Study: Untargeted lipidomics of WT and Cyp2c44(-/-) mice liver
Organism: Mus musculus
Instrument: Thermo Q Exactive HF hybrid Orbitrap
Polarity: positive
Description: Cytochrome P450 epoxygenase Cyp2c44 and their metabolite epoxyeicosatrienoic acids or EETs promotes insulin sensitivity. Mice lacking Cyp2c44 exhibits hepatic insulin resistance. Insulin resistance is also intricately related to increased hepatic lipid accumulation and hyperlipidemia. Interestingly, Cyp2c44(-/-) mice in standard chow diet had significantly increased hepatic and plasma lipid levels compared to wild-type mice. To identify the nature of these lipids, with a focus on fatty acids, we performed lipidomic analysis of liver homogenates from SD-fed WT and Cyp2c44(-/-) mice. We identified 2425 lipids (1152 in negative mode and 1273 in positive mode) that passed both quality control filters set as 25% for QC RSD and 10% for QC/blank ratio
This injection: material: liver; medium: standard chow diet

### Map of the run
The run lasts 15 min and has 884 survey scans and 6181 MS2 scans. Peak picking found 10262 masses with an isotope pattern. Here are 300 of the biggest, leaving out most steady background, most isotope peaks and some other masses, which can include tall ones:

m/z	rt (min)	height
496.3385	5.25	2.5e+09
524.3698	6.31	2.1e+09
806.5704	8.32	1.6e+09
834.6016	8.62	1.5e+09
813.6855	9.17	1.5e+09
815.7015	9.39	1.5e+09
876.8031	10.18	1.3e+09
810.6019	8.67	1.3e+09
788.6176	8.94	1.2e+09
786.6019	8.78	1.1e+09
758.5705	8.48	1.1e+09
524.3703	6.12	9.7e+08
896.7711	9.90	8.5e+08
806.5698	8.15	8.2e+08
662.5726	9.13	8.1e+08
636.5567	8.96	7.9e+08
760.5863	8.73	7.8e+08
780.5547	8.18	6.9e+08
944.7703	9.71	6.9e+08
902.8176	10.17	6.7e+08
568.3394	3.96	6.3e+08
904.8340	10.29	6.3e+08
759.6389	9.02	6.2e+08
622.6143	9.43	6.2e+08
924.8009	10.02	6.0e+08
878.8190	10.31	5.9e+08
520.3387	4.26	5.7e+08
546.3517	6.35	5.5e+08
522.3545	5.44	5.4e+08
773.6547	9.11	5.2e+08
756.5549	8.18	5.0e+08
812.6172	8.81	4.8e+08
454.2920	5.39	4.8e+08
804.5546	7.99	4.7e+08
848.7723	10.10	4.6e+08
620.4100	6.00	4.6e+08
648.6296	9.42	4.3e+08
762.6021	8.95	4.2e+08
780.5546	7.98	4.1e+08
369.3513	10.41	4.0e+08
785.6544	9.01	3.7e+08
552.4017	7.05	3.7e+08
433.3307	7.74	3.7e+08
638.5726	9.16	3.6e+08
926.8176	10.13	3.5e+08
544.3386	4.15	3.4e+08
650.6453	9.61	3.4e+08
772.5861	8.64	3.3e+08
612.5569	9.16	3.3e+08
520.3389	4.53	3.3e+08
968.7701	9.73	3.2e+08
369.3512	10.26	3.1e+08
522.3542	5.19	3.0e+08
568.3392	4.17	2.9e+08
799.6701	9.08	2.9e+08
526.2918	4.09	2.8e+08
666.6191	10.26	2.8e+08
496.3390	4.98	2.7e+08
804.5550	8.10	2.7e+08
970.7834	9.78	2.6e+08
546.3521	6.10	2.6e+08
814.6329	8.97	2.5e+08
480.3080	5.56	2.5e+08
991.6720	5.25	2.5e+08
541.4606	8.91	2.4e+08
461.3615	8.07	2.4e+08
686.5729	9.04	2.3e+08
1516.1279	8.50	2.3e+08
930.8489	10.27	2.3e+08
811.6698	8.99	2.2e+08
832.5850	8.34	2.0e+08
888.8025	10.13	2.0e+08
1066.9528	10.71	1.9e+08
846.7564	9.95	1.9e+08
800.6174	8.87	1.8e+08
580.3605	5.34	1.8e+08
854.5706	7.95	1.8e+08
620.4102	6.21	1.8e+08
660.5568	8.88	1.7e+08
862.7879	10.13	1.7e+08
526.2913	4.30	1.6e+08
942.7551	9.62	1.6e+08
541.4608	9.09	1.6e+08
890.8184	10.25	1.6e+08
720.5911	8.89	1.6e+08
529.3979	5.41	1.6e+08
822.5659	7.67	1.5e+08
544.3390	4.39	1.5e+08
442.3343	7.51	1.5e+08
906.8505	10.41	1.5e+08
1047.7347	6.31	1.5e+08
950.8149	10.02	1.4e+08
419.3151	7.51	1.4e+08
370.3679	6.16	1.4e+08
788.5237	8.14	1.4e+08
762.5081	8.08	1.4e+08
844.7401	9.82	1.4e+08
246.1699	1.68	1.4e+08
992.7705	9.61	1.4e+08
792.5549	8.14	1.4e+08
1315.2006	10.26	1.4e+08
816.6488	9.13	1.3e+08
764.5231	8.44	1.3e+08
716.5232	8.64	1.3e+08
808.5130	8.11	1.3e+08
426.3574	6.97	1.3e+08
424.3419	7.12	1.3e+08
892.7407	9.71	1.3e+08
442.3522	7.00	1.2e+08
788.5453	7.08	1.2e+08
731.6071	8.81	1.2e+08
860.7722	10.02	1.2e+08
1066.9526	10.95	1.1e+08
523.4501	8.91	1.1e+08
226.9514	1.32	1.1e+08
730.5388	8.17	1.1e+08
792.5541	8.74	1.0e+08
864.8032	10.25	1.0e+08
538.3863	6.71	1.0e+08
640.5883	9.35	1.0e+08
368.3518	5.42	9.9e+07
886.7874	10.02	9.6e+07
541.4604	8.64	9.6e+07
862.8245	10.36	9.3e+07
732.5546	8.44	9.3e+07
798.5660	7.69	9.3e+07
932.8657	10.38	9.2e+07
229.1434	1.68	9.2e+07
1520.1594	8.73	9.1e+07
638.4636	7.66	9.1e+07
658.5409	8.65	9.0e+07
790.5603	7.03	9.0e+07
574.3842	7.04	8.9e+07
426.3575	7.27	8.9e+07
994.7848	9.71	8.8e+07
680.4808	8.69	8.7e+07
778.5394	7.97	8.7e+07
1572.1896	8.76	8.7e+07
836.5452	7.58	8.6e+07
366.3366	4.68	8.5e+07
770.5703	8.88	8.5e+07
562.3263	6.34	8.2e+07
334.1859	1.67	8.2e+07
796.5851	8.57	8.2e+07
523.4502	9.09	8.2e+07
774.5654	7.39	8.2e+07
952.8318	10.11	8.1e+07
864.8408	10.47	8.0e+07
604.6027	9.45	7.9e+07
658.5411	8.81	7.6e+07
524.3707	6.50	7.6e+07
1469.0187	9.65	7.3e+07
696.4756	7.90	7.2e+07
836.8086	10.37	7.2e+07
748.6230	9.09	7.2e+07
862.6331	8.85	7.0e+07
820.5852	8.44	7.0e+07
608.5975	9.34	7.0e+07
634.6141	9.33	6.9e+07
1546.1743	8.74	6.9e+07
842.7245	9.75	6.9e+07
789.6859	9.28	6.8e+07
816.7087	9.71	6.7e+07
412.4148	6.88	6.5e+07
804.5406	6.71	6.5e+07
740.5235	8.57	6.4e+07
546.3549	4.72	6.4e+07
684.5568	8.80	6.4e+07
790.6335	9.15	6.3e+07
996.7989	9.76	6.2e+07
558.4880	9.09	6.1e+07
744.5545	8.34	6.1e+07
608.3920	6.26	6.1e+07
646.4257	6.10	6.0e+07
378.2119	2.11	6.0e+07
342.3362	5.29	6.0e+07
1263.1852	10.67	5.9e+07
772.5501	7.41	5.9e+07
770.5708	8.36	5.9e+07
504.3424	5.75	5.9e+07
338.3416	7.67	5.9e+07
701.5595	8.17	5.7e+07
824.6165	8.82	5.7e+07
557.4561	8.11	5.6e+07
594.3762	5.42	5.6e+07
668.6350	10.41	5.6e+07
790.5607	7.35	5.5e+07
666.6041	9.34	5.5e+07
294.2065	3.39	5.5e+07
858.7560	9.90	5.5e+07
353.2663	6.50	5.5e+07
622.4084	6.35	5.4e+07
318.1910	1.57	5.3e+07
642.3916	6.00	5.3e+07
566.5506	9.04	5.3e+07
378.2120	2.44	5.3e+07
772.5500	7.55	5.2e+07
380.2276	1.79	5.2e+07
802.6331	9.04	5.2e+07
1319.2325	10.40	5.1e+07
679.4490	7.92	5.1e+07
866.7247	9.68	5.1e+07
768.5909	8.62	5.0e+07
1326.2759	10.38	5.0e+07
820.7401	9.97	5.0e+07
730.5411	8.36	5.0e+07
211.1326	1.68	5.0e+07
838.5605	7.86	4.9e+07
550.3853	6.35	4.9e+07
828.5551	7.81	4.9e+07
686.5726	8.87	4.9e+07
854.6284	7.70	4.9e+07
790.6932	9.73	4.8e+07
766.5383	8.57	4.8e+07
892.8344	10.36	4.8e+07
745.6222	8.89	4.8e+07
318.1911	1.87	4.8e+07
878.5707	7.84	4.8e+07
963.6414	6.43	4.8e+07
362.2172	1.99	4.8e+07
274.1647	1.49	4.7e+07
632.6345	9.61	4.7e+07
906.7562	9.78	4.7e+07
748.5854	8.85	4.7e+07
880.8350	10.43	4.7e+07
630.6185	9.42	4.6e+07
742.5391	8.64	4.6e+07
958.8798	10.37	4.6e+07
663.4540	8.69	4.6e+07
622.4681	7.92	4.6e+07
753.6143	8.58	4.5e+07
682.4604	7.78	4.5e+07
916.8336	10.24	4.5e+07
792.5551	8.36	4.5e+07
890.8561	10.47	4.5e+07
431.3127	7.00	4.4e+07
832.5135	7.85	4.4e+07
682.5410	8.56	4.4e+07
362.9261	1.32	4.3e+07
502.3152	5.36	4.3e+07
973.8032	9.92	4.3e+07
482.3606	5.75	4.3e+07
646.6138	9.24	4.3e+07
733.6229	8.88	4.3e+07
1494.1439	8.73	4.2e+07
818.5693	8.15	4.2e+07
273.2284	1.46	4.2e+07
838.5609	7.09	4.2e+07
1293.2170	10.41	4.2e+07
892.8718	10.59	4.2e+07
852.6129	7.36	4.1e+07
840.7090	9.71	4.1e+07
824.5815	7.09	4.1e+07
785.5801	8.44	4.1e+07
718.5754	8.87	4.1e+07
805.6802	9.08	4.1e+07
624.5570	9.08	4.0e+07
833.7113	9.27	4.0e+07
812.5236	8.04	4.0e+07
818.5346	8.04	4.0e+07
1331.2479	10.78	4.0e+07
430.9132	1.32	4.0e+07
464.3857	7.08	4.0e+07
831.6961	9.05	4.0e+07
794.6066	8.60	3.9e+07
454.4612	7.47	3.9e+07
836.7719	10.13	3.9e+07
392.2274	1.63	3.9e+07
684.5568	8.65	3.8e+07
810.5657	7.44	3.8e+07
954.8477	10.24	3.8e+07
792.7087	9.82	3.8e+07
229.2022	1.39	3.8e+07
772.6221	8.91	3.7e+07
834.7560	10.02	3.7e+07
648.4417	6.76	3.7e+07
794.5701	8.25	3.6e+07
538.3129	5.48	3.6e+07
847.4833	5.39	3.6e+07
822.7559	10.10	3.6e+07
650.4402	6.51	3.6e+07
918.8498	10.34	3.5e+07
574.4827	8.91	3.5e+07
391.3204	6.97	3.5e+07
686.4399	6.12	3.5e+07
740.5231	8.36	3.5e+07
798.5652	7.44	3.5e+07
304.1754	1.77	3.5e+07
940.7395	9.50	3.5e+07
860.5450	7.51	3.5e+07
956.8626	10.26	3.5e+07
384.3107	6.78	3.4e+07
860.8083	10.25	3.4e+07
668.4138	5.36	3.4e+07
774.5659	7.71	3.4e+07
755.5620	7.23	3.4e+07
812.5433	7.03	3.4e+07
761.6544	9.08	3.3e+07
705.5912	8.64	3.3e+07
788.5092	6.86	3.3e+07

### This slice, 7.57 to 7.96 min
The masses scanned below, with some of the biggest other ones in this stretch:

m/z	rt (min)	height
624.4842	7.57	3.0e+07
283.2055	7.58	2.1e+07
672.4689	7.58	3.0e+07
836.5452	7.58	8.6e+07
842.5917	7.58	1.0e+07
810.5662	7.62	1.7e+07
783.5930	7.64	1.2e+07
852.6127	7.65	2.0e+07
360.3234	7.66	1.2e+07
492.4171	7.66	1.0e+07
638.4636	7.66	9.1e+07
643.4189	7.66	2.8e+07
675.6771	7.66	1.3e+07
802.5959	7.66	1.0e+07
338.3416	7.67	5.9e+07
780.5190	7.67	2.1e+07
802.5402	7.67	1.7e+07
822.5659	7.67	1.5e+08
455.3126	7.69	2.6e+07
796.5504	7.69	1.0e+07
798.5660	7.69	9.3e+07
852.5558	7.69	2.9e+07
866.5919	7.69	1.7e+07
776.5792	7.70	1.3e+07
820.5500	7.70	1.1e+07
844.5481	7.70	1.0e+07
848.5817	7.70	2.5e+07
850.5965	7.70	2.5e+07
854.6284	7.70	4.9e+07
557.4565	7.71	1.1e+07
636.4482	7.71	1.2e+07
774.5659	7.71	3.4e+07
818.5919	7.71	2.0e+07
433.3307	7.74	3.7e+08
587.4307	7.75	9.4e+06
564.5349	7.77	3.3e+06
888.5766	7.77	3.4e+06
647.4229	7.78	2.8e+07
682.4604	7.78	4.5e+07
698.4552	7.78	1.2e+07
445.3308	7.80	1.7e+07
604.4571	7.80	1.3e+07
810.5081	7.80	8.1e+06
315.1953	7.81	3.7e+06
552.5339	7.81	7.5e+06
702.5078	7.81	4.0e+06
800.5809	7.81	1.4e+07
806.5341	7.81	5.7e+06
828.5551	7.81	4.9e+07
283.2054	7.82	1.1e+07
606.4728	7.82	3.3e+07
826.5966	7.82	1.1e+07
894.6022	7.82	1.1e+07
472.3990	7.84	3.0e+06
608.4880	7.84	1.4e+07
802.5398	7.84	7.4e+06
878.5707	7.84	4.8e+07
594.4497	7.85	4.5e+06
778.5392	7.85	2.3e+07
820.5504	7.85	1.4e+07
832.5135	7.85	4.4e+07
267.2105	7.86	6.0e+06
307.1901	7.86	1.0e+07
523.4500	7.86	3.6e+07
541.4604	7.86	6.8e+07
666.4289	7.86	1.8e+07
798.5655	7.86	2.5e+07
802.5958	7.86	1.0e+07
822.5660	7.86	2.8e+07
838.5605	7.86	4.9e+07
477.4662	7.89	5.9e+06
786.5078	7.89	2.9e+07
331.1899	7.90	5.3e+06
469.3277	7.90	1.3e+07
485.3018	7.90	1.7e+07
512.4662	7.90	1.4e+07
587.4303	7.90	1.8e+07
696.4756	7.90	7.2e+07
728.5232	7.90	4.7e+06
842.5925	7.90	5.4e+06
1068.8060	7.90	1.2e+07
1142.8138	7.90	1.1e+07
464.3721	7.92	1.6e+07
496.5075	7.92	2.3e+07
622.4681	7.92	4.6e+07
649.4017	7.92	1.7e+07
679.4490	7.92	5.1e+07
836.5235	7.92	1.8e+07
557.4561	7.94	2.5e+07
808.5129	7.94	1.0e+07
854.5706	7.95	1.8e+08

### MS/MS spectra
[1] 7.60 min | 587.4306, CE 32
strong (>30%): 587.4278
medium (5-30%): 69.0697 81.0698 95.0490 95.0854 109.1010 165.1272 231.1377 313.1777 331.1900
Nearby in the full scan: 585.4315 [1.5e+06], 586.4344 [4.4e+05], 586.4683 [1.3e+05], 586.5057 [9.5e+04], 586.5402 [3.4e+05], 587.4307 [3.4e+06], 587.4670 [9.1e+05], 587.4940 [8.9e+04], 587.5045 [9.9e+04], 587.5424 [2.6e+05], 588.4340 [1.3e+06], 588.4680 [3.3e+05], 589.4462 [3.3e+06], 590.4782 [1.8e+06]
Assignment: Ion formula C36H59O6+; adduct and structure open. Confidence 0.92.
Fragment ions: 587.4278 = precursor; 331.1900 = C20H27O4+; 313.1777 = C20H25O3+; 231.1377 = C15H19O2+; 165.1272 = C11H17O+; 109.1010 = C8H13+; 95.0854 = C7H11+; 95.0490 = C6H7O+; 81.0698 = C6H9+; 69.0697 = C5H9+

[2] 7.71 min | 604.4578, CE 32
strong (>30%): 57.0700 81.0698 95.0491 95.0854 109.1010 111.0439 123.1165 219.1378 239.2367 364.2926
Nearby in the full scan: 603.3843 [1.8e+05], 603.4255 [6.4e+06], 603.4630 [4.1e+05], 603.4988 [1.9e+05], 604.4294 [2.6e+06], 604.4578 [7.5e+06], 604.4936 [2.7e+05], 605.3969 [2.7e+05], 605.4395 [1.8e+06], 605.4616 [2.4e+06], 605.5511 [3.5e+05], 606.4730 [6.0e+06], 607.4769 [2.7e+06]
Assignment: Likely formula C36H58O6 ([M+NH4]+, ion C36H62NO6+). Confidence 0.95.
Fragment ions: 239.2367 = C16H31O+; 219.1378 = C14H19O2+; 111.0439 = C6H7O2+; 109.1010 = C8H13+; 95.0854 = C7H11+; 95.0491 = C6H7O+; 81.0698 = C6H9+; 57.0700 = C4H9+

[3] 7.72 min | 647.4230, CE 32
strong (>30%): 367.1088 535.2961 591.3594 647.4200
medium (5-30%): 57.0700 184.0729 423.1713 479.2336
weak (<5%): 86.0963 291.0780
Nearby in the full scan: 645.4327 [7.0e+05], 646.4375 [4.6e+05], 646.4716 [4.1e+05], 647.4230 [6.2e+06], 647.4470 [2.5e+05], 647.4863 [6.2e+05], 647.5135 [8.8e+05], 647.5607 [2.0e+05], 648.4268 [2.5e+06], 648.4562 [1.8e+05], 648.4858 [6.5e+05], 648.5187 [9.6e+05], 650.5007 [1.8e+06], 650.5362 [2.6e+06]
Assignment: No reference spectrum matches. Formula: undetermined. Mass differences fit C4H8 to 591.3594. Small ions: 86.0963 C5H12N+, 57.0700 C4H9+.

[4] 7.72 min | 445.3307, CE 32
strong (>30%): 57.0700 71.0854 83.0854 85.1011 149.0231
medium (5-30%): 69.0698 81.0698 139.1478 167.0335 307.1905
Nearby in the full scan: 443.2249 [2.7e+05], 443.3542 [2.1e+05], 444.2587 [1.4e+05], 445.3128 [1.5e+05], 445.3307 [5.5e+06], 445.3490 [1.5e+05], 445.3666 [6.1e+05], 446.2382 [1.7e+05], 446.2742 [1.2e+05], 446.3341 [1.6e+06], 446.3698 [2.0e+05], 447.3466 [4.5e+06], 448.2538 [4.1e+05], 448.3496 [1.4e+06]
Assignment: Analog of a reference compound (CC(CC(=O)OCC(C)(C)C)C1CCC2C3C(O)CC4CC(=O)CCC4(C)C3CCC12C); mass difference -2.0157, -H2. (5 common, 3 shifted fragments) Formula C28H44O4, [M+H]+. Treat the relationship as a lead only.
Fragment ions: 307.1905 = C18H27O4+ (C10H18 lost); 167.0335 = C8H7O4+; 149.0231 = C8H5O3+; 139.1478 = C10H19+; 85.1011 = C6H13+; 83.0854 = C6H11+; 71.0854 = C5H11+; 69.0698 = C5H9+; 57.0700 = C4H9+

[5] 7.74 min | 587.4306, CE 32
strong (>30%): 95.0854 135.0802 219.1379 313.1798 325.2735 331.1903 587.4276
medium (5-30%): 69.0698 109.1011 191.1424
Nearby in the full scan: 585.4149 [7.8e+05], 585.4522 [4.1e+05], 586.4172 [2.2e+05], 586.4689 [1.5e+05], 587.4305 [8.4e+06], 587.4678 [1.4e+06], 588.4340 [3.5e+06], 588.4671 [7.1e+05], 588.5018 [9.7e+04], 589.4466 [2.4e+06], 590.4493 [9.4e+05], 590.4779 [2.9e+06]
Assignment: Comes out with scan 2, and the two masses fit one molecule, C36H58O6, as [M+NH4]+ there and [M+H]+ here. So this ion is probably C36H59O6+.
Fragment ions: 587.4276 = precursor; 331.1903 = C20H27O4+; 325.2735 = C20H37O3+; 313.1798 = C20H25O3+; 219.1379 = C14H19O2+; 191.1424 = C13H19O+; 135.0802 = C9H11O+; 109.1011 = C8H13+; 95.0854 = C7H11+; 69.0698 = C5H9+

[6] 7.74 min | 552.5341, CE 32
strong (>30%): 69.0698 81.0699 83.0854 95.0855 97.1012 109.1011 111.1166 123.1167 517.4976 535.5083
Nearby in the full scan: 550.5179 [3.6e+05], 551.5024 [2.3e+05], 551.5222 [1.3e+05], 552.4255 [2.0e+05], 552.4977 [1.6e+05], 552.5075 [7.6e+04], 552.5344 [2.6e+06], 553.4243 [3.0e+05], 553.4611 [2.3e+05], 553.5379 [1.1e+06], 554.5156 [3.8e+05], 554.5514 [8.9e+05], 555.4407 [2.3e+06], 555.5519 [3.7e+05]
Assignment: Best ion formula, uncertain: C35H70NO3+. Confidence 0.68.
Fragment ions: 535.5083 = C35H67O3+ (NH3 lost); 517.4976 = C35H65O2+ (H2O + NH3 lost); 111.1166 = C8H15+; 109.1011 = C8H13+; 97.1012 = C7H13+; 95.0855 = C7H11+; 83.0854 = C6H11+; 81.0699 = C6H9+; 69.0698 = C5H9+

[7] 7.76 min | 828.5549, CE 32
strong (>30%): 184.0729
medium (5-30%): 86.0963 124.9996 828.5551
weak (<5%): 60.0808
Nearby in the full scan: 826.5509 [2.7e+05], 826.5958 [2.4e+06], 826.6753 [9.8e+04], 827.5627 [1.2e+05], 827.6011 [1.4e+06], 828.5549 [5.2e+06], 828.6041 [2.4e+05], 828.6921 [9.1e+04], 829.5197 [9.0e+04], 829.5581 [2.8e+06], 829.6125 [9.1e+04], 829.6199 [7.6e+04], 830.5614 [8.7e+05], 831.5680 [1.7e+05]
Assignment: Fragments are those of a phosphatidylcholine. Mass fits PC 40:9, C48H78NO8P, as [M+H]+.
Fragment ions: 828.5551 = precursor; 184.0729 = C5H15NO4P+; 124.9996 = C2H6O4P+; 86.0963 = C5H12N+; 60.0808 = C3H10N+

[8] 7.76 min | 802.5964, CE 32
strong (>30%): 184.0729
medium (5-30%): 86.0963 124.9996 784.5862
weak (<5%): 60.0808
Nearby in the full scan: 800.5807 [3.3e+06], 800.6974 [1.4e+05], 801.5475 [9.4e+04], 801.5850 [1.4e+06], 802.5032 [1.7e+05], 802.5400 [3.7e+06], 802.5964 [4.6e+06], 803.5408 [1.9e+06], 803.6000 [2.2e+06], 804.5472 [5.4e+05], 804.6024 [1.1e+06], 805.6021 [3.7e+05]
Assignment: [M+H]+ of PC 36:2;O, C44H84NO9P. Confidence 0.93.
Fragment ions: 784.5862 = C44H83NO8P+ (H2O lost); 184.0729 = C5H15NO4P+; 124.9996 = C2H6O4P+; 86.0963 = C5H12N+; 60.0808 = C3H10N+

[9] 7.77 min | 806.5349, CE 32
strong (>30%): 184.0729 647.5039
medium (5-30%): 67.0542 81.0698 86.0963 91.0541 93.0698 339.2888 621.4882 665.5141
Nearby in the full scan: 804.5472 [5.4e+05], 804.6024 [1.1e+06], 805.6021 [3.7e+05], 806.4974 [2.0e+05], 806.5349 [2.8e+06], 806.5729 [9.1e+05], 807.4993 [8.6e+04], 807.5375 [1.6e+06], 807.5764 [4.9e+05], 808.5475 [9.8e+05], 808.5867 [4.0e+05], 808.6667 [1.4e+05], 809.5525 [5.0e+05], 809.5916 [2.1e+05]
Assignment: Ion formula C45H77NO9P+; adduct and structure open. Confidence 0.98.
Fragment ions: 665.5141 = C43H69O5+ (C2H8NO4P lost); 339.2888 = C21H39O3+; 184.0729 = C5H15NO4P+; 93.0698 = C7H9+; 91.0541 = C7H7+; 86.0963 = C5H12N+; 81.0698 = C6H9+; 67.0542 = C5H7+

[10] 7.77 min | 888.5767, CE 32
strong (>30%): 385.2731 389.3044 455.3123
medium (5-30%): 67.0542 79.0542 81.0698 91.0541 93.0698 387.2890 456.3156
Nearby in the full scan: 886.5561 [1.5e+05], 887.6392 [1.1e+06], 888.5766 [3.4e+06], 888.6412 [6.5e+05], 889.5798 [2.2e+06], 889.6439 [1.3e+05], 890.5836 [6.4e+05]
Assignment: Ion formula C50H83NO10P+; adduct and structure open. Confidence 0.97. Likely class: Glycerophospholipids.
Fragment ions: 389.3044 = C25H41O3+; 387.2890 = C25H39O3+; 93.0698 = C7H9+; 91.0541 = C7H7+; 81.0698 = C6H9+; 79.0542 = C6H7+; 67.0542 = C5H7+

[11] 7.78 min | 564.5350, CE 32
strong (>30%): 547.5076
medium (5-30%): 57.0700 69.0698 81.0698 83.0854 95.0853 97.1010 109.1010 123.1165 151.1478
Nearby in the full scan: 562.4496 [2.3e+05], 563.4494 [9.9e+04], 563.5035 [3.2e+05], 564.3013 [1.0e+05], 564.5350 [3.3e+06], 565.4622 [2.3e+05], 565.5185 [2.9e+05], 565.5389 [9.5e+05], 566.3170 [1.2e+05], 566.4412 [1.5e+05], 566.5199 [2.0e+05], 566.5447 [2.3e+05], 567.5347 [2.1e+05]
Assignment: Ion formula C36H70NO3+; adduct and structure open. Confidence 1.00.
Fragment ions: 547.5076 = C36H67O3+ (NH3 lost); 151.1478 = C11H19+; 109.1010 = C8H13+; 97.1010 = C7H13+; 95.0853 = C7H11+; 83.0854 = C6H11+; 81.0698 = C6H9+; 69.0698 = C5H9+; 57.0700 = C4H9+

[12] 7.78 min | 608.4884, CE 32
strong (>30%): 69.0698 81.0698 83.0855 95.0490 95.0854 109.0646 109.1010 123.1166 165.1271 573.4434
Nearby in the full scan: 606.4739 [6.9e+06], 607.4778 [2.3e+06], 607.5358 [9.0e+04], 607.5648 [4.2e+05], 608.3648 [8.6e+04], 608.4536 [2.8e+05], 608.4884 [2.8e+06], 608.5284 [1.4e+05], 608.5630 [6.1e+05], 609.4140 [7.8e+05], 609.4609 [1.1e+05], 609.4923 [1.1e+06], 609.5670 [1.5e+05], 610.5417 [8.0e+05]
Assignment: Best ion formula, uncertain: C36H66NO6+. Confidence 0.53.
Fragment ions: 165.1271 = C11H17O+; 109.1010 = C8H13+; 109.0646 = C7H9O+; 95.0854 = C7H11+; 95.0490 = C6H7O+; 83.0855 = C6H11+; 81.0698 = C6H9+; 69.0698 = C5H9+

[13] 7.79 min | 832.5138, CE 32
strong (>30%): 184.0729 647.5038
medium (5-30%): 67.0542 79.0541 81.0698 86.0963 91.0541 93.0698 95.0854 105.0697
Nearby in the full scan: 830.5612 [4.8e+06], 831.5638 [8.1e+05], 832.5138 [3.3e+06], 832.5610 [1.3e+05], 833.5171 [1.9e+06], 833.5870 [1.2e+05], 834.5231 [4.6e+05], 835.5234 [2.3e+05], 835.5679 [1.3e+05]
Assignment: Level 3: PS 40:8 | C46H74NO10P | [M+H]+.
Fragment ions: 105.0697 = C8H9+; 95.0854 = C7H11+; 93.0698 = C7H9+; 91.0541 = C7H7+; 81.0698 = C6H9+; 79.0541 = C6H7+; 67.0542 = C5H7+

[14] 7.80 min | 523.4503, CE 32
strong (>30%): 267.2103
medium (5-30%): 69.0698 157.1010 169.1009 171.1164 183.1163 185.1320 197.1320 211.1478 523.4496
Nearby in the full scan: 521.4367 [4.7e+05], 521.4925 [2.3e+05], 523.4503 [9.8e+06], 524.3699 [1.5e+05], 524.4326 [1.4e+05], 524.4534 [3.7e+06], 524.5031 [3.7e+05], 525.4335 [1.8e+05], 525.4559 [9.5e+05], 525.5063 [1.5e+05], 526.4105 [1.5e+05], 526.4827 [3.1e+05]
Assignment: Ion formula C36H59O2+; adduct and structure open. Confidence 0.96.
Fragment ions: 523.4496 = precursor; 267.2103 = C20H27+; 211.1478 = C16H19+; 197.1320 = C15H17+; 185.1320 = C14H17+; 183.1163 = C14H15+; 171.1164 = C13H15+; 169.1009 = C13H13+; 157.1010 = C12H13+; 69.0698 = C5H9+
Structure candidates, most likely first: CCCCCCCCCCCCCCCC(=O)OCC=C(C)C=CC=C(C)C#CC1=C(C)CCCC1(C)C as [M+H]+ (in silico) 7%; CCCCCCCCCCCCCCCC(=O)OCC=C(C)C(O)C#CC(C)=CCC1=C(C)CCCC1(C)C as [M+H-H2O]+ 3%; other 90%

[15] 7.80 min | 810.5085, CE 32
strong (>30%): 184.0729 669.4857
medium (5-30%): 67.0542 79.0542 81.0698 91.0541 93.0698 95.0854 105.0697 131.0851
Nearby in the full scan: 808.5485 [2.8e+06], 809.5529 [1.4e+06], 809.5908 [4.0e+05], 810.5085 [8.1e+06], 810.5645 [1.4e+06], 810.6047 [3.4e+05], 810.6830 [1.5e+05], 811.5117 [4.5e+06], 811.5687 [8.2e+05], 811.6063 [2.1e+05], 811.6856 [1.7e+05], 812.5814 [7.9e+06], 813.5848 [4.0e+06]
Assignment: Ion formula C47H73NO8P+; adduct and structure open. Confidence 0.97.
Fragment ions: 669.4857 = C45H65O4+ (C2H8NO4P lost); 184.0729 = C5H15NO4P+; 131.0851 = C10H11+; 105.0697 = C8H9+; 95.0854 = C7H11+; 93.0698 = C7H9+; 91.0541 = C7H7+; 81.0698 = C6H9+; 79.0542 = C6H7+; 67.0542 = C5H7+

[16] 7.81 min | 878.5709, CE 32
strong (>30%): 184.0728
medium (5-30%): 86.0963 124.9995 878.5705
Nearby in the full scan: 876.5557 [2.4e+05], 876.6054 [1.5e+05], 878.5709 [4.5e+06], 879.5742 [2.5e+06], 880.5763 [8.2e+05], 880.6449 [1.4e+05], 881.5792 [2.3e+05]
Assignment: [M+H]+ of PC 44:12, C52H80NO8P (rule-based lipid annotation).
Fragment ions: 878.5705 = precursor; 184.0728 = C5H15NO4P+; 124.9995 = C2H6O4P+; 86.0963 = C5H12N+

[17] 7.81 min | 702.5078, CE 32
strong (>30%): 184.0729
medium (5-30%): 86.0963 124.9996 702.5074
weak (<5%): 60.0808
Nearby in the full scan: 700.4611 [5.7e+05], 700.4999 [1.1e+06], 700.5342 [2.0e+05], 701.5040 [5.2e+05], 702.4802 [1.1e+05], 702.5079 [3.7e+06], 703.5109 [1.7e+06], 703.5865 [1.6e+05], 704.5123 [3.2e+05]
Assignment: Level 3: PC 30:2 | C38H72NO8P | [M+H]+.
Fragment ions: 702.5074 = precursor; 184.0729 = C5H15NO4P+; 124.9996 = C2H6O4P+; 86.0963 = C5H12N+; 60.0808 = C3H10N+

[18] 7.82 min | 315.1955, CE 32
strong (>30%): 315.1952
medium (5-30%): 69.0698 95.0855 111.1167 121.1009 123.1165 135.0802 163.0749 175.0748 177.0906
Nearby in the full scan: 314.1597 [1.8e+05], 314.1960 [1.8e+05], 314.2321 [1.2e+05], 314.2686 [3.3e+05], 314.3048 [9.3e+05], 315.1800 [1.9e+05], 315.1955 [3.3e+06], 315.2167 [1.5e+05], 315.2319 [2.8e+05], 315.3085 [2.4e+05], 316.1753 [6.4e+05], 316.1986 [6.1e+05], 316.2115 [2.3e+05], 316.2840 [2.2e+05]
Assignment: Ion formula C20H27O3+; adduct and structure open. Confidence 1.00.
Fragment ions: 315.1952 = precursor; 177.0906 = C11H13O2+ (C9H14O lost); 175.0748 = C11H11O2+ (C9H16O lost); 163.0749 = C10H11O2+ (C10H16O lost); 135.0802 = C9H11O+ (C11H16O2 lost); 111.1167 = C8H15+; 95.0855 = C7H11+; 69.0698 = C5H9+

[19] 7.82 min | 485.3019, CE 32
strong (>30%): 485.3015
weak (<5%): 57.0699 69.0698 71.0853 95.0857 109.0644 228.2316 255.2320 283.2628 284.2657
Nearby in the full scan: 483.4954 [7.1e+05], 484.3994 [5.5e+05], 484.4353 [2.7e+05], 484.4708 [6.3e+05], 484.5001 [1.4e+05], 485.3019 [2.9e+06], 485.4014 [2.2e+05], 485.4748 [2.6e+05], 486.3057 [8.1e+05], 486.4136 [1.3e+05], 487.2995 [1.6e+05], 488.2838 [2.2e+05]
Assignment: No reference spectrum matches. Tentative formulas, best first: C28H41N2O5+, score 0.11. Small ions: 95.0857 C7H11+, 71.0853 C5H11+, 69.0698 C5H9+, 57.0699 C4H9+.

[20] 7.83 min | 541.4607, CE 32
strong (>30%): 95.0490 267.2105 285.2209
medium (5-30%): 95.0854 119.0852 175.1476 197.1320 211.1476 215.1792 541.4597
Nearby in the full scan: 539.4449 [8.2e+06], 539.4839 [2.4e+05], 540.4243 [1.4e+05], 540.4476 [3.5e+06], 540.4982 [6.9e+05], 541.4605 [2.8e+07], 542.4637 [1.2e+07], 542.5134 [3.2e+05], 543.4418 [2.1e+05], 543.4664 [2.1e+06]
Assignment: Ion formula C36H61O3+; adduct and structure open. Confidence 0.91.
Fragment ions: 541.4597 = precursor; 285.2209 = C20H29O+; 267.2105 = C20H27+; 215.1792 = C16H23+; 211.1476 = C16H19+; 197.1320 = C15H17+; 175.1476 = C13H19+; 119.0852 = C9H11+; 95.0854 = C7H11+; 95.0490 = C6H7O+
Structure candidates for C36H60O3 [M+H]+, most likely first: CCCCCCCCCCCCCCCC(=O)OCC=C(C)C=CC=C(C)C=CC12OC1(C)CCCC2(C)C 16%; other 84%

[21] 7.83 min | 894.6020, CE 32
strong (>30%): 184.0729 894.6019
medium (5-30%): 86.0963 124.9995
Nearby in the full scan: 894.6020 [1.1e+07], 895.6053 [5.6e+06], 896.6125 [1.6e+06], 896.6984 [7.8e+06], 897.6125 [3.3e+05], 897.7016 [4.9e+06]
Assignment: Precursor ion composition C53H85NO8P+; no structure assigned.
Fragment ions: 894.6019 = precursor; 184.0729 = C5H15NO4P+; 124.9995 = C2H6O4P+; 86.0963 = C5H12N+

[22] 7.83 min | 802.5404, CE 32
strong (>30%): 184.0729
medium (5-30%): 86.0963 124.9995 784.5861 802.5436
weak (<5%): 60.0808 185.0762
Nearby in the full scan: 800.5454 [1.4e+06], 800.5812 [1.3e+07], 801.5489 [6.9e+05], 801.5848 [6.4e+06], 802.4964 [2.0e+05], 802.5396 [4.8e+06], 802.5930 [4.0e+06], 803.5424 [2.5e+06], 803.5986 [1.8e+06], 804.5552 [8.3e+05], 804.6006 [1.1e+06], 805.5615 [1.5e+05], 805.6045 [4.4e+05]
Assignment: Level 3: PC 38:8 | C46H76NO8P | [M+H]+.
Fragment ions: 802.5436 = precursor; 184.0729 = C5H15NO4P+; 124.9995 = C2H6O4P+; 86.0963 = C5H12N+; 60.0808 = C3H10N+

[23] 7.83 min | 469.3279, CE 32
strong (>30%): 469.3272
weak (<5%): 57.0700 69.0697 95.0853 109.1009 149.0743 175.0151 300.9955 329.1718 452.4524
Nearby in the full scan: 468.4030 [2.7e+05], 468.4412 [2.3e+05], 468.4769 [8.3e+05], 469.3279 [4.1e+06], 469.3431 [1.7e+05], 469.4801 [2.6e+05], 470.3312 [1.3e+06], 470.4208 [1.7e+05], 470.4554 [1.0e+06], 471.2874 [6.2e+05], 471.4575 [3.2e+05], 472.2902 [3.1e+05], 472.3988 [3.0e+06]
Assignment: Ion formula C28H46NaO4+; adduct and structure open. Another ion of the same compound would help confirm this. Confidence 0.98.
Fragment ions: 469.3272 = precursor; 329.1718 = C18H26NaO4+ (C10H20 lost); 109.1009 = C8H13+; 95.0853 = C7H11+; 69.0697 = C5H9+; 57.0700 = C4H9+

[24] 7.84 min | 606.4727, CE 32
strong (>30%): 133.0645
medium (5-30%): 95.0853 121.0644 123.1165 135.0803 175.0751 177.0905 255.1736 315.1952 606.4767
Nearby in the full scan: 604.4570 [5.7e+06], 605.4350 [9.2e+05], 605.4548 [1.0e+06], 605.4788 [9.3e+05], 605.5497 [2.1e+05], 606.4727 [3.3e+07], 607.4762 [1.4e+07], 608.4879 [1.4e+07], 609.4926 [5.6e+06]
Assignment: Likely formula C36H60O6 ([M+NH4]+, ion C36H64NO6+). Confidence 0.98.
Fragment ions: 606.4767 = precursor; 315.1952 = C20H27O3+; 255.1736 = C18H23O+; 177.0905 = C11H13O2+; 175.0751 = C11H11O2+; 135.0803 = C9H11O+; 133.0645 = C9H9O+; 121.0644 = C8H9O+; 95.0853 = C7H11+

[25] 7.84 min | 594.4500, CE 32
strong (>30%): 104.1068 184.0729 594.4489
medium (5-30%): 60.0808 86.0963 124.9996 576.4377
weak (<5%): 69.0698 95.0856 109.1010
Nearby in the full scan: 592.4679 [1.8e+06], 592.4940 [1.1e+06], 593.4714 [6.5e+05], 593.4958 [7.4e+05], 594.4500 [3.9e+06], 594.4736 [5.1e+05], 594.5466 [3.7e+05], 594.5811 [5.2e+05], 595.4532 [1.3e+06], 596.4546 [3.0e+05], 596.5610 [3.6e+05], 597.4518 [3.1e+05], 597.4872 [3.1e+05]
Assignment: Fragments are those of a lysophosphatidylcholine. Mass fits LPC 23:0, C31H64NO7P, as [M+H]+.
Fragment ions: 594.4489 = precursor; 576.4377 = C31H63NO6P+ (H2O lost); 184.0729 = C5H15NO4P+; 124.9996 = C2H6O4P+; 104.1068 = C5H14NO+; 86.0963 = C5H12N+; 60.0808 = C3H10N+

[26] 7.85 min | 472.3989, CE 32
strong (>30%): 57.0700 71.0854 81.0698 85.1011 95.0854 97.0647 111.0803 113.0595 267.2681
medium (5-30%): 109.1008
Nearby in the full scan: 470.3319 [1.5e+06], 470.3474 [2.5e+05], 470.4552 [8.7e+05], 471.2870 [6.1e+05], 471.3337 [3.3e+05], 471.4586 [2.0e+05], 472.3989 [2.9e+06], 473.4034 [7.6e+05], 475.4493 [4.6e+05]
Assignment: Best ion formula, uncertain: C27H54NO5+. Confidence 0.55.
Fragment ions: 267.2681 = C18H35O+; 113.0595 = C6H9O2+; 111.0803 = C7H11O+; 109.1008 = C8H13+; 97.0647 = C6H9O+; 95.0854 = C7H11+; 85.1011 = C6H13+; 81.0698 = C6H9+; 71.0854 = C5H11+; 57.0700 = C4H9+

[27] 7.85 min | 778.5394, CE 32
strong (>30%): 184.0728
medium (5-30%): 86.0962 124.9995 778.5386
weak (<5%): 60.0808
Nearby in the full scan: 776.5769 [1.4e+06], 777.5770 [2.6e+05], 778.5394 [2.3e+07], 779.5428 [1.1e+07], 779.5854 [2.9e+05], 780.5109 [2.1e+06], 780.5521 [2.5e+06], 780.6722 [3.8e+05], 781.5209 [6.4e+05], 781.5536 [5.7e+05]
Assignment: Level 3: PC 36:6 | C44H76NO8P | [M+H]+. Sum composition; the individual chains are not resolved.
Fragment ions: 778.5386 = precursor; 184.0728 = C5H15NO4P+; 124.9995 = C2H6O4P+; 86.0962 = C5H12N+; 60.0808 = C3H10N+

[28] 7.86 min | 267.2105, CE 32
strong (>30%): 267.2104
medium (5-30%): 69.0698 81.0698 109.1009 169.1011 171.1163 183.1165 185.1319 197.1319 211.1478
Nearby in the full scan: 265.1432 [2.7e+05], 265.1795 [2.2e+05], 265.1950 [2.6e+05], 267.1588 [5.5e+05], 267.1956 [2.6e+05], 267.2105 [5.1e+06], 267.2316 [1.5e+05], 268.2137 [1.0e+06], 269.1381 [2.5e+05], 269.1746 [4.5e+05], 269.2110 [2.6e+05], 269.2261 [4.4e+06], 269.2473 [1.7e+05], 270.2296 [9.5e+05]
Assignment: Ion formula C20H27+; adduct and structure open. Confidence 1.00.
Fragment ions: 267.2104 = precursor; 211.1478 = C16H19+ (C4H8 lost); 197.1319 = C15H17+ (C5H10 lost); 185.1319 = C14H17+ (C6H10 lost); 183.1165 = C14H15+ (C6H12 lost); 171.1163 = C13H15+ (C7H12 lost); 169.1011 = C13H13+ (C7H14 lost); 109.1009 = C8H13+ (C12H14 lost); 81.0698 = C6H9+ (C14H18 lost); 69.0698 = C5H9+ (C15H18 lost)

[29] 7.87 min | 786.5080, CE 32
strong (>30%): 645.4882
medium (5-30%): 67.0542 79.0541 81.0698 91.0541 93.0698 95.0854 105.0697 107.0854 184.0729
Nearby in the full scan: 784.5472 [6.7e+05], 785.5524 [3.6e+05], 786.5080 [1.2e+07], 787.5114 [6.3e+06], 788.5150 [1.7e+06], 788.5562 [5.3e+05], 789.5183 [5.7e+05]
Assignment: Ion formula C45H73NO8P+; adduct and structure open. Confidence 1.00. Likely class: Glycerophospholipids.
Fragment ions: 645.4882 = C43H65O4+ (C2H8NO4P lost); 184.0729 = C5H15NO4P+; 107.0854 = C8H11+; 105.0697 = C8H9+; 95.0854 = C7H11+; 93.0698 = C7H9+; 91.0541 = C7H7+; 81.0698 = C6H9+; 79.0541 = C6H7+; 67.0542 = C5H7+

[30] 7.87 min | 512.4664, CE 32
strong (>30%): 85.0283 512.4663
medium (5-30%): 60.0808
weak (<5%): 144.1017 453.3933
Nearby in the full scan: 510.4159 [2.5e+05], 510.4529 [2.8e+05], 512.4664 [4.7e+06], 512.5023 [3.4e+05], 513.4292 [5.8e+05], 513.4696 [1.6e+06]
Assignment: Level 3: CAR 24:0 | C31H61NO4 | [M+H]+.
Fragment ions: 512.4663 = precursor; 85.0283 = C4H5O2+; 60.0808 = C3H10N+

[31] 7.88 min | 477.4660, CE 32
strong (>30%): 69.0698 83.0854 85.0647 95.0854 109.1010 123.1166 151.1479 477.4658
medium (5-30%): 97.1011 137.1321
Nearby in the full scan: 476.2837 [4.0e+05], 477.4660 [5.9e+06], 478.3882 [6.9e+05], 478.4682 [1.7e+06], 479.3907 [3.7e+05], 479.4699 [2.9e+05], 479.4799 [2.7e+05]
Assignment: Ion formula C32H61O2+; adduct and structure open. Confidence 0.92.
Fragment ions: 477.4658 = precursor; 151.1479 = C11H19+; 137.1321 = C10H17+; 109.1010 = C8H13+; 97.1011 = C7H13+; 95.0854 = C7H11+; 85.0647 = C5H9O+; 83.0854 = C6H11+; 69.0698 = C5H9+

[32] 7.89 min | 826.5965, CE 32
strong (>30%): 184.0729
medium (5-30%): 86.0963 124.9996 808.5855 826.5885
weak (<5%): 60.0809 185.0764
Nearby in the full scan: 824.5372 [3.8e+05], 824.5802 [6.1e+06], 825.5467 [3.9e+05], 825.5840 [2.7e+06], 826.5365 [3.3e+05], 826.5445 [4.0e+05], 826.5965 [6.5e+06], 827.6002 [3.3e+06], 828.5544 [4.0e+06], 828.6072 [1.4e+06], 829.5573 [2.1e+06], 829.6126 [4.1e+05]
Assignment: Likely formula C46H84NO9P ([M+H]+, ion C46H85NO9P+). Confidence 0.86. Likely class: Glycerophospholipids.
Fragment ions: 826.5885 = precursor; 808.5855 = C46H83NO8P+ (H2O lost); 184.0729 = C5H15NO4P+; 124.9996 = C2H6O4P+; 86.0963 = C5H12N+

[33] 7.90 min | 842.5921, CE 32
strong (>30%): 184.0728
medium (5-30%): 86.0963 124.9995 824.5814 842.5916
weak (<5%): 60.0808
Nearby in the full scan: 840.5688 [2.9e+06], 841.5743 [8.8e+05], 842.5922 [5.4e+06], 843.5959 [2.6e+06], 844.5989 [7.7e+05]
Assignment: A weak lead: PC 38:4;O2, C46H84NO10P, [M+H]+. Confidence 0.68.
Fragment ions: 842.5916 = precursor; 824.5814 = C46H83NO9P+ (H2O lost); 184.0728 = C5H15NO4P+; 124.9995 = C2H6O4P+; 86.0963 = C5H12N+; 60.0808 = C3H10N+

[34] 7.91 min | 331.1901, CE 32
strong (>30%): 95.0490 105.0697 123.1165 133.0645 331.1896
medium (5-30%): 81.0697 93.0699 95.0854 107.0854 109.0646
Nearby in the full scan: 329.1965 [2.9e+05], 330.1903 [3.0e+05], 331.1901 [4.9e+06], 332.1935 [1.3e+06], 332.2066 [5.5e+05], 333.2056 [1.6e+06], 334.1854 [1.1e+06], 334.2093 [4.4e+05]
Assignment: Ion formula C20H27O4+; adduct and structure open. Confidence 0.99.
Fragment ions: 331.1896 = precursor; 133.0645 = C9H9O+ (C11H18O3 lost); 109.0646 = C7H9O+; 107.0854 = C8H11+; 105.0697 = C8H9+; 95.0854 = C7H11+; 95.0490 = C6H7O+; 93.0699 = C7H9+; 81.0697 = C6H9+

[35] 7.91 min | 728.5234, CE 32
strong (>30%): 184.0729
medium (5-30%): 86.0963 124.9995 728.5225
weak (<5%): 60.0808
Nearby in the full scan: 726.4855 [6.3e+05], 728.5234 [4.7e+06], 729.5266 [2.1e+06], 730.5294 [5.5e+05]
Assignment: [M+H]+ of PC 32:3, C40H74NO8P (rule-based lipid annotation).
Fragment ions: 728.5225 = precursor; 184.0729 = C5H15NO4P+; 124.9995 = C2H6O4P+; 86.0963 = C5H12N+; 60.0808 = C3H10N+

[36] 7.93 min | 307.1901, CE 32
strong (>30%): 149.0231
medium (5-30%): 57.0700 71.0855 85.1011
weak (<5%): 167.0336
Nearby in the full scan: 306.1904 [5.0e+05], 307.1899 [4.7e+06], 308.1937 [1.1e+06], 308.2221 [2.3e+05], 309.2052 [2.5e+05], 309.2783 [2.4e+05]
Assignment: Likely formula C18H26O4 ([M+H]+, ion C18H27O4+). Confidence 0.99. Likely class: Benzene and substituted derivatives.
Fragment ions: 149.0231 = C8H5O3+ (C10H22O lost); 85.1011 = C6H13+; 71.0855 = C5H11+; 57.0700 = C4H9+
Structure candidates for C18H26O4 [M+H]+, most likely first: Monoisodecyl phthalate, CC(C)CCCCCCCOC(=O)c1ccccc1C(=O)O 11%; other 89%

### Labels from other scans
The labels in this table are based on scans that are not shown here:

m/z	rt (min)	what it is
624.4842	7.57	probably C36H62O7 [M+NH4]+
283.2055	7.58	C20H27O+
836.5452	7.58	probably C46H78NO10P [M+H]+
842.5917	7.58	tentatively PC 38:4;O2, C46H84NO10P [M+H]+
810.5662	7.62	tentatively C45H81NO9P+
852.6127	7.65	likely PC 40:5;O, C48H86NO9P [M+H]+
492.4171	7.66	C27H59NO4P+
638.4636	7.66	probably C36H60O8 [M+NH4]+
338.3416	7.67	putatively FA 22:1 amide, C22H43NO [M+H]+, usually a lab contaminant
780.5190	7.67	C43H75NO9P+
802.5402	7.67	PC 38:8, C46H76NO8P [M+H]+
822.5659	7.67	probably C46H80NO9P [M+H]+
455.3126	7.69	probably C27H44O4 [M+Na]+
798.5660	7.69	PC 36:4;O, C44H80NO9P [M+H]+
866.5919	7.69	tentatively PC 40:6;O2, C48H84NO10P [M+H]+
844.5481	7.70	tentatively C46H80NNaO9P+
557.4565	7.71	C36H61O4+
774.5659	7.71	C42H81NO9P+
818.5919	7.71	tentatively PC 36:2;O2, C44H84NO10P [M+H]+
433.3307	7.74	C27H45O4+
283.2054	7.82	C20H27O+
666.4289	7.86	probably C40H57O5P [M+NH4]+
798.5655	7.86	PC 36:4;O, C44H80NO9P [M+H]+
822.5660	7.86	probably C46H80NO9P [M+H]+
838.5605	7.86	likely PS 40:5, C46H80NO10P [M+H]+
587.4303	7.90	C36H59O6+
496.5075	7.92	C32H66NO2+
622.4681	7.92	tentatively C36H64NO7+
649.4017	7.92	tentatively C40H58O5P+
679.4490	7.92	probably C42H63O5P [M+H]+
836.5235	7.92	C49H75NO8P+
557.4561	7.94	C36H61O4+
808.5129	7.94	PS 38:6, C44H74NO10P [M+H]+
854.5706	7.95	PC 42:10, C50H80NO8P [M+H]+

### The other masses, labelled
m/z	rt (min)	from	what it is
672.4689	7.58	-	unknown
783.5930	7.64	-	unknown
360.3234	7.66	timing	probably [M+Na]+ of the molecule that gives 338.3416 (putatively FA 22:1 amide), usually a lab contaminant
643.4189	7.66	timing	probably [M+Na]+ of the molecule that gives 638.4636 (C36H60O8)
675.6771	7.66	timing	probably [2M+H]+ of the molecule that gives 338.3416 (putatively FA 22:1 amide), usually a lab contaminant
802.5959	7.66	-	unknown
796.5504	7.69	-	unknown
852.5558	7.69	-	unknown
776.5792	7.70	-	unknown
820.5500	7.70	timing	probably [M+Na]+ of the molecule that gives 798.5660 (PC 36:4;O)
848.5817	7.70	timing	probably [M+H-H2O]+ of the molecule that gives 866.5919 (tentatively PC 40:6;O2)
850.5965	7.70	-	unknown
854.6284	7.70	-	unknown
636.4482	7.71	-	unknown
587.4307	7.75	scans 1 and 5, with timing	probably [M+H]+ of the molecule that gives 604.4571 (C36H58O6)
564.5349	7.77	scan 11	C36H70NO3+
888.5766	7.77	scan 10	C50H83NO10P+
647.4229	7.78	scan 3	unknown
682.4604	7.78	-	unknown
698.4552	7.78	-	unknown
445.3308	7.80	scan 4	probably C28H44O4 [M+H]+
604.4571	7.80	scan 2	probably C36H58O6 [M+NH4]+
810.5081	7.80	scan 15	C47H73NO8P+
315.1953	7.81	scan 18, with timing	C20H27O3+, probably an in-source fragment of the molecule that gives 606.4728 (C36H60O6)
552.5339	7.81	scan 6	tentatively C35H70NO3+
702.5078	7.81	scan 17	PC 30:2, C38H72NO8P [M+H]+
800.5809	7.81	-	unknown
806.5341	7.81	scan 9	C45H77NO9P+
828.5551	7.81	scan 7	PC 40:9, C48H78NO8P [M+H]+
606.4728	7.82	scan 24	probably C36H60O6 [M+NH4]+
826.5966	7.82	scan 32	probably C46H84NO9P [M+H]+
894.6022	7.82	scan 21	C53H85NO8P+
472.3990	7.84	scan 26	tentatively C27H54NO5+
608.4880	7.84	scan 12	tentatively C36H66NO6+
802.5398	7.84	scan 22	PC 38:8, C46H76NO8P [M+H]+
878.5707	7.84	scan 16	PC 44:12, C52H80NO8P [M+H]+
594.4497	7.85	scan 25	LPC 23:0, C31H64NO7P [M+H]+
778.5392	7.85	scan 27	PC 36:6, C44H76NO8P [M+H]+
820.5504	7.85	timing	probably [M+Na]+ of the molecule that gives 798.5655 (PC 36:4;O)
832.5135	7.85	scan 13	PS 40:8, C46H74NO10P [M+H]+
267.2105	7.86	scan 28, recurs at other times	C20H27+ (perhaps background, or a peak's tail)
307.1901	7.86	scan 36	probably C18H26O4 [M+H]+
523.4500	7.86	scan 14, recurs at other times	C36H59O2+ (perhaps background, or a peak's tail)
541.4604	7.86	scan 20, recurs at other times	C36H61O3+ (perhaps background, or a peak's tail)
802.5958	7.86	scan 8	PC 36:2;O, C44H84NO9P [M+H]+
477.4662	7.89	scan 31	C32H61O2+
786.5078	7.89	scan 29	C45H73NO8P+
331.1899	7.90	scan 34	C20H27O4+
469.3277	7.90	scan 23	probably C28H46NaO4+, which with 464.3721 and 485.3018 fits [M+Na]+ of C28H46O4
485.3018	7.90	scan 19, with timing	probably [M+K]+ of the molecule that gives 469.3277 (C28H46O4)
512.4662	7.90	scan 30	CAR 24:0, C31H61NO4 [M+H]+
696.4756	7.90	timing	probably [M+NH4]+ of the molecule that gives 679.4490 (C42H63O5P)
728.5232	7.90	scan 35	PC 32:3, C40H74NO8P [M+H]+
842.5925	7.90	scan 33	tentatively PC 38:4;O2, C46H84NO10P [M+H]+
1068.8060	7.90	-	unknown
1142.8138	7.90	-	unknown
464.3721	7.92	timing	probably [M+NH4]+ of the molecule that gives 469.3277 (C28H46O4)

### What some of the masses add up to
- At 7.66 min, 2 masses probably come from one molecule, C36H60O8: 638.4636 [M+NH4]+ and 643.4189 [M+Na]+.
- At 7.67 min, 3 masses probably come from one molecule, putatively FA 22:1 amide (C22H43NO), usually a lab contaminant: 338.3416 [M+H]+, 360.3234 [M+Na]+ and 675.6771 [2M+H]+.
- At 7.69 min, 2 masses probably come from one molecule, PC 36:4;O (C44H80NO9P): 798.5660 [M+H]+ and 820.5500 [M+Na]+.
- At 7.69 min, 2 masses probably come from one molecule, tentatively PC 40:6;O2 (C48H84NO10P): 866.5919 [M+H]+ and 848.5817 [M+H-H2O]+.
- At 7.80 min, 2 masses probably come from one molecule, C36H58O6: 604.4571 [M+NH4]+ and 587.4307 [M+H]+.
- At 7.82 min, 2 masses probably come from one molecule, C36H60O6: 606.4728 [M+NH4]+ and 315.1953 fragment.
- At 7.86 min, 2 masses probably come from one molecule, PC 36:4;O (C44H80NO9P): 798.5655 [M+H]+ and 820.5504 [M+Na]+.
- At 7.90 min, 3 masses probably come from one molecule, C28H46O4: 469.3277 [M+Na]+, 464.3721 [M+NH4]+ and 485.3018 [M+K]+.
- At 7.92 min, 2 masses probably come from one molecule, C42H63O5P: 679.4490 [M+H]+ and 696.4756 [M+NH4]+.